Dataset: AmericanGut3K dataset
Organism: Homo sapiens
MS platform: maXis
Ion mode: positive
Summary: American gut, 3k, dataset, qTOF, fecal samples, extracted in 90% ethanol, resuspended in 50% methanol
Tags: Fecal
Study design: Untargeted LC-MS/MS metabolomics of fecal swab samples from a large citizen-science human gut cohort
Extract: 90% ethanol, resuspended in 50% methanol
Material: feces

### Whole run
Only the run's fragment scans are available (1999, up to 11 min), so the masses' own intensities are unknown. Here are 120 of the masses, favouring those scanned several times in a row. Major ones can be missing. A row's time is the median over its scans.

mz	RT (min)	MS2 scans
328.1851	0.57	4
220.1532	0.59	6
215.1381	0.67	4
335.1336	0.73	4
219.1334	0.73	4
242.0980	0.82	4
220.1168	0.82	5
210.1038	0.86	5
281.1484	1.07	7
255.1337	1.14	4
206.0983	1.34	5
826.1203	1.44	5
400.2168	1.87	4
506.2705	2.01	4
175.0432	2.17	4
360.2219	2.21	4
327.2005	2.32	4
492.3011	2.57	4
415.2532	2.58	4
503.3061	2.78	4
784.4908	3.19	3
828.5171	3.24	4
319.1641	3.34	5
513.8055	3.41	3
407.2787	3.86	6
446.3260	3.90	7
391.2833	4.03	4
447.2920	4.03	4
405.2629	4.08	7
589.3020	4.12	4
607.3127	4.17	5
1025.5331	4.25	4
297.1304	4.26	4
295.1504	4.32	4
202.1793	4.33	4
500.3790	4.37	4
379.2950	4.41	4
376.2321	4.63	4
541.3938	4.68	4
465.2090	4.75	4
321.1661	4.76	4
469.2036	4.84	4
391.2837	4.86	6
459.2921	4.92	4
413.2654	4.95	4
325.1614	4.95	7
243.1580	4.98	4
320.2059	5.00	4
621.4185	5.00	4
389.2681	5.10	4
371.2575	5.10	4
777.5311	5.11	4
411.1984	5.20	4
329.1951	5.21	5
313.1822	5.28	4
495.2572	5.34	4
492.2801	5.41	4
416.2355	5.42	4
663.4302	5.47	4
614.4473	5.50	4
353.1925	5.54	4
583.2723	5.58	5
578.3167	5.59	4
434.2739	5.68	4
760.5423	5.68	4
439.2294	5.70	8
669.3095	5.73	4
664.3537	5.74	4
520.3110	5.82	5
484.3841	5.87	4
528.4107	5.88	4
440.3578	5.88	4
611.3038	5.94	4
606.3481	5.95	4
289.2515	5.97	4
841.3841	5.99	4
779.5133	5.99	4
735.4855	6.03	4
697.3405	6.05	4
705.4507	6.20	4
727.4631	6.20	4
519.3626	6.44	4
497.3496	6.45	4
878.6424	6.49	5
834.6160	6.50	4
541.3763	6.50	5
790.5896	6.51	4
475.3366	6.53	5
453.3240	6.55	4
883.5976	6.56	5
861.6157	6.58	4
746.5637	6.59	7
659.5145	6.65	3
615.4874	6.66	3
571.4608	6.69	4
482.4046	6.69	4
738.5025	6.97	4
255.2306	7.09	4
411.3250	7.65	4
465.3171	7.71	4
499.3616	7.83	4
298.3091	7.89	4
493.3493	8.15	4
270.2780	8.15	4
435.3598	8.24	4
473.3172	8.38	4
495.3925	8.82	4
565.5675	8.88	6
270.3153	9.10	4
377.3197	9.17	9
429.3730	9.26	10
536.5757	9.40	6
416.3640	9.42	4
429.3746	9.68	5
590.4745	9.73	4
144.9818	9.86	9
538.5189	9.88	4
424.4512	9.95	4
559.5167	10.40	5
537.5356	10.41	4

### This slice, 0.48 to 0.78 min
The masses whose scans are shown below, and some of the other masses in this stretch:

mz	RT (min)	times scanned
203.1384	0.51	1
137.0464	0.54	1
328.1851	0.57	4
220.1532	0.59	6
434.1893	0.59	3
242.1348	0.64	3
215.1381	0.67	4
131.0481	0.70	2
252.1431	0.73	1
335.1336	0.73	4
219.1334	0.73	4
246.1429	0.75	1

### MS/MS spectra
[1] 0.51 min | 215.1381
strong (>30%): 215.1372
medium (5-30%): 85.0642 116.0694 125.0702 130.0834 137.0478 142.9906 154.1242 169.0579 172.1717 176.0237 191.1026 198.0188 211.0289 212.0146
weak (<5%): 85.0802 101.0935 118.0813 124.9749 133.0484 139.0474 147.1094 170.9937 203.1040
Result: Ion formula probably C10H19N2O3+. This scan alone may not settle the call.

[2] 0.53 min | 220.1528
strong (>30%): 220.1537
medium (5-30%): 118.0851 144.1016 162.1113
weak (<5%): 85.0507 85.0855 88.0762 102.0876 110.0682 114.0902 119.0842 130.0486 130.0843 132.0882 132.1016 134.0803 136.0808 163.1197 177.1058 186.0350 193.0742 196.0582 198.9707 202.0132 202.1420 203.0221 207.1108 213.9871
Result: Likely formula C10H21NO4 ([M+H]+, ion C10H22NO4+). Confidence 0.77.
Fragment ions: 114.0902 C6H12NO+; 118.0851 C5H12NO2+; 119.0842 C9H11+; 132.1016 C6H14NO2+; 134.0803 C5H12NO3+; 144.1016 C7H14NO2+; 162.1113 C7H16NO3+; 202.1420 C10H20NO3+; 220.1537 C10H22NO4+ (precursor)

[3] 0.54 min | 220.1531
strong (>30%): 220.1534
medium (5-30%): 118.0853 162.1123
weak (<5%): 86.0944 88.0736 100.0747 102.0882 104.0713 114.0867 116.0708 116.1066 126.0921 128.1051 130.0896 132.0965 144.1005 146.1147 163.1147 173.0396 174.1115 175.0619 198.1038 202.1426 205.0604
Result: Likely formula C10H21NO4 ([M+H]+, ion C10H22NO4+). Confidence 0.82.
Fragment ions: 100.0747 C5H10NO+; 116.1066 C6H14NO+; 118.0853 C5H12NO2+; 144.1005 C7H14NO2+; 162.1123 C7H16NO3+; 202.1426 C10H20NO3+; 220.1534 C10H22NO4+ (precursor)

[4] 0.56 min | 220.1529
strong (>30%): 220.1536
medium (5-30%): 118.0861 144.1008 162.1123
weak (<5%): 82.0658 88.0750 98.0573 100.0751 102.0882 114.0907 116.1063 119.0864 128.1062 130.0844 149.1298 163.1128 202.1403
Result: Likely formula C10H21NO4 ([M+H]+, ion C10H22NO4+). Confidence 0.83.
Fragment ions: 88.0750 C4H10NO+; 100.0751 C5H10NO+; 114.0907 C6H12NO+; 116.1063 C6H14NO+; 118.0861 C5H12NO2+; 130.0844 C6H12NO2+; 144.1008 C7H14NO2+; 162.1123 C7H16NO3+; 220.1536 C10H22NO4+ (precursor)

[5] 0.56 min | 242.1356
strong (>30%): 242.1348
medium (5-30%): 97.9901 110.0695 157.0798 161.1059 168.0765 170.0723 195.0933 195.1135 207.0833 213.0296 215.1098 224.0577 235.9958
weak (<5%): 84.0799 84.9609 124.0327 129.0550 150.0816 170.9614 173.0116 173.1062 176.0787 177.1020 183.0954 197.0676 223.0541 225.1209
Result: Elutes with scan 2, and together they fit one molecule, C10H21NO4, as [M+H]+ there and [M+Na]+ here. So this ion is probably C10H21NNaO4+.

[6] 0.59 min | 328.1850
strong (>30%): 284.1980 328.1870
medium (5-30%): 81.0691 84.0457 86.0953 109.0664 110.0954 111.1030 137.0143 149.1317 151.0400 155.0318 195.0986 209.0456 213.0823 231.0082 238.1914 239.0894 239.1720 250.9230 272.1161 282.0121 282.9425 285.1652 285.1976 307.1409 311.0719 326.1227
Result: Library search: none. No confident formula. Small ions: 149.1317 C11H17+, 110.0954 C7H12N+, 86.0953 C5H12N+, 81.0691 C6H9+.

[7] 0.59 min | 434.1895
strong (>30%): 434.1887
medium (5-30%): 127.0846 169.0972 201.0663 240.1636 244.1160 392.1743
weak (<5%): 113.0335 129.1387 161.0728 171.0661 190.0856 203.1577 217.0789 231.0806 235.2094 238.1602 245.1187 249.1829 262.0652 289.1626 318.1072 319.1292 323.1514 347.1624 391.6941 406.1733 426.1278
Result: Ion formula probably C25H28N3O2S+. This scan alone may not settle the call.

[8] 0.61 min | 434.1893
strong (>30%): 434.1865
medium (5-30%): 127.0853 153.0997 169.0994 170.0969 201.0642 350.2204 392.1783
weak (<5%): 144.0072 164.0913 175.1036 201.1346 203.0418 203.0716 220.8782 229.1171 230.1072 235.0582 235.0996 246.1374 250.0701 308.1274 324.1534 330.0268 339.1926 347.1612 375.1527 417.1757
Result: Ion formula probably C25H28N3O2S+.

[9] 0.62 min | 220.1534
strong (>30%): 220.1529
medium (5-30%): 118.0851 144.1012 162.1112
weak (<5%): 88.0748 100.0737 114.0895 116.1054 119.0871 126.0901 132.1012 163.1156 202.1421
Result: Likely formula C10H21NO4 ([M+H]+, ion C10H22NO4+). Confidence 0.83.
Fragment ions: 88.0748 C4H10NO+; 116.1054 C6H14NO+; 118.0851 C5H12NO2+; 126.0901 C7H12NO+; 132.1012 C6H14NO2+; 144.1012 C7H14NO2+; 162.1112 C7H16NO3+; 202.1421 C10H20NO3+; 220.1529 C10H22NO4+ (precursor)

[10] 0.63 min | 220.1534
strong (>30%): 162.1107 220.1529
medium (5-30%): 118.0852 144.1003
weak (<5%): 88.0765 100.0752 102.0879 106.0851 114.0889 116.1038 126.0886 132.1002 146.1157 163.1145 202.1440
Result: Likely formula C10H21NO4 ([M+H]+, ion C10H22NO4+). Confidence 0.83.
Fragment ions: 100.0752 C5H10NO+; 118.0852 C5H12NO2+; 132.1002 C6H14NO2+; 144.1003 C7H14NO2+; 162.1107 C7H16NO3+; 220.1529 C10H22NO4+ (precursor)

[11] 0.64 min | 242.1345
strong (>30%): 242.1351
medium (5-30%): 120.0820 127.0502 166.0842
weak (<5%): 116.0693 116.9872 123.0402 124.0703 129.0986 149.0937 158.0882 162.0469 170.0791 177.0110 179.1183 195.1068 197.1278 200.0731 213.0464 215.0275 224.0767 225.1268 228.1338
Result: Elutes with scan 2, and the two masses fit one molecule, C10H21NO4, as [M+H]+ there and [M+Na]+ here. So this ion is probably C10H21NNaO4+.

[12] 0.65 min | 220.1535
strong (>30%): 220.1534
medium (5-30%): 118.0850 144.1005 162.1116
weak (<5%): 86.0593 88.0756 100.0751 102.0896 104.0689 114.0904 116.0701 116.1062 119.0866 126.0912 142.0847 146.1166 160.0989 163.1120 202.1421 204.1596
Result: Ion formula C10H22NO4+; adduct and structure open. Confidence 0.92.
Fragment ions: 88.0756 C4H10NO+; 100.0751 C5H10NO+; 114.0904 C6H12NO+; 116.1062 C6H14NO+; 118.0850 C5H12NO2+; 126.0912 C7H12NO+; 144.1005 C7H14NO2+; 162.1116 C7H16NO3+; 202.1421 C10H20NO3+; 220.1534 C10H22NO4+ (precursor)

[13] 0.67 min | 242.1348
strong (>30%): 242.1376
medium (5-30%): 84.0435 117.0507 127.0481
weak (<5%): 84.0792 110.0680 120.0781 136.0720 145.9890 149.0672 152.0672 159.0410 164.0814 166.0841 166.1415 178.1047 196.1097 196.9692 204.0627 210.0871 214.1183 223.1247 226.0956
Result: Elutes with scan 2, and together they fit one molecule, C10H21NO4, as [M+H]+ there and [M+Na]+ here. From this scan alone: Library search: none. No confident formula. Small ions: 84.0792 C5H10N+.

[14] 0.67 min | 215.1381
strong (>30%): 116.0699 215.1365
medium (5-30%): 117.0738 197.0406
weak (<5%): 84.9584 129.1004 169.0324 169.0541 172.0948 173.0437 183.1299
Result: Likely formula C10H18N2O3 ([M+H]+, ion C10H19N2O3+). Confidence 0.92. Likely class: Carboxylic acids and derivatives. This scan alone may not settle the call.
Fragment ions: 116.0699 C5H10NO2+; 215.1365 C10H19N2O3+ (precursor)

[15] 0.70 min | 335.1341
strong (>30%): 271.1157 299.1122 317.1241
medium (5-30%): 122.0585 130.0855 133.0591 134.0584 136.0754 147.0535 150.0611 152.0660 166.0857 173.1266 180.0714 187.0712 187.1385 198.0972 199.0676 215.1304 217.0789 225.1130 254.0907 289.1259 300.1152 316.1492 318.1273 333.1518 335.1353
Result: Ion formula probably C15H19N4O5+. Confidence 0.57.
Fragment ions: 122.0585 C7H8NO+; 130.0855 C6H12NO2+; 133.0591 C4H9N2O3+; 134.0584 C8H8NO+; 136.0754 C8H10NO+; 147.0535 C8H7N2O+; 152.0660 C3H10N3O4+; 166.0857 C9H12NO2+; 187.0712 C7H11N2O4+; 225.1130 C13H13N4+; 254.0907 C14H12N3O2+; 271.1157 C14H15N4O2+; 289.1259 C14H17N4O3+; 299.1122 C15H15N4O3+; 317.1241 C15H17N4O4+; 335.1353 C15H19N4O5+ (precursor)

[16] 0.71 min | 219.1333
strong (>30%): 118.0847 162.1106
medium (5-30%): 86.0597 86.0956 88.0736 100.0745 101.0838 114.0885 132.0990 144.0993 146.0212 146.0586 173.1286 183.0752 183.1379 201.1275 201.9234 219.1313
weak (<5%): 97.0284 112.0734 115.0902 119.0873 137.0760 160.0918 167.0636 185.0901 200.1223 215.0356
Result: Likely formula C9H18N2O4 ([M+H]+, ion C9H19N2O4+). Confidence 0.82.
Fragment ions: 86.0597 C4H8NO+; 86.0956 C5H12N+; 97.0284 C5H5O2+; 100.0745 C5H10NO+; 118.0847 C5H12NO2+; 162.1106 C7H16NO3+; 185.0901 C8H13N2O3+; 219.1313 C9H19N2O4+ (precursor)

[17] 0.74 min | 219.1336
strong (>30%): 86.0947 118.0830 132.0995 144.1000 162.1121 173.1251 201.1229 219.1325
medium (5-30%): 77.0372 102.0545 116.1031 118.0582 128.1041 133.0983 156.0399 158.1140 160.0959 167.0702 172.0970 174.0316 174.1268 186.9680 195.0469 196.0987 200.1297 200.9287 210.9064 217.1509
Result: Likely formula C9H18N2O4 ([M+H]+, ion C9H19N2O4+).

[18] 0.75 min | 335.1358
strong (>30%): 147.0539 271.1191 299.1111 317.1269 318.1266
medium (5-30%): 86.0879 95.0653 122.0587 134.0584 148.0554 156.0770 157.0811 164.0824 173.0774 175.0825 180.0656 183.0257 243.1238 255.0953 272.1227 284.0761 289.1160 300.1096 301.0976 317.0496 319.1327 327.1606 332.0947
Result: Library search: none. No confident formula. Neutral losses: CH2O2 + H2O to 271.1191.

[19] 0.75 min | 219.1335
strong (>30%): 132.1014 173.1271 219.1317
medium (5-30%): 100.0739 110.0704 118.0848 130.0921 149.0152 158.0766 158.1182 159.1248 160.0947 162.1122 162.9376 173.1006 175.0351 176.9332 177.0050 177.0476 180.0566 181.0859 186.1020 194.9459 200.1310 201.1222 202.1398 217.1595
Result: Likely formula C9H18N2O4 ([M+H]+, ion C9H19N2O4+). Confidence 0.88. Likely class: Carboxylic acids and derivatives.
Fragment ions: 118.0848 C5H12NO2+; 132.1014 C6H14NO2+; 160.0947 C7H14NO3+; 162.1122 C7H16NO3+; 173.1271 C8H17N2O2+; 201.1222 C9H17N2O3+; 219.1317 C9H19N2O4+ (precursor)
Structure candidates for C9H18N2O4 [M+H]+, most likely first: Serylleucine, CC(C)CC(NC(=O)C(N)CO)C(=O)O, p=0.19; CC(C)CC(NC(=O)C(O)CN)C(=O)O, p=0.07; none of these, p=0.74

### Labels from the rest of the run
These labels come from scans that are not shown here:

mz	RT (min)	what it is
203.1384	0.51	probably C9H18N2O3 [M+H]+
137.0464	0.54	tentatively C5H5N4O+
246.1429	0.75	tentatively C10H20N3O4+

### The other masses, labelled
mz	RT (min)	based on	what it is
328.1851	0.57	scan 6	no label
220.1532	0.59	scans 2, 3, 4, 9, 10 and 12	probably C10H21NO4 [M+H]+
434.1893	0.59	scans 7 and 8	tentatively C25H28N3O2S+
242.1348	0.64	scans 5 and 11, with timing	probably [M+Na]+ of the molecule that gives 220.1532 (C10H21NO4)
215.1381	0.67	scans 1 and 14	probably C10H18N2O3 [M+H]+
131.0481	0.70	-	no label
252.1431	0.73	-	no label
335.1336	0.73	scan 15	tentatively C15H19N4O5+
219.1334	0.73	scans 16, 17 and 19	probably C9H18N2O4 [M+H]+

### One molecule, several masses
- At 0.59 min, 2 masses probably come from one molecule, C10H21NO4: 220.1532 [M+H]+ and 242.1348 [M+Na]+.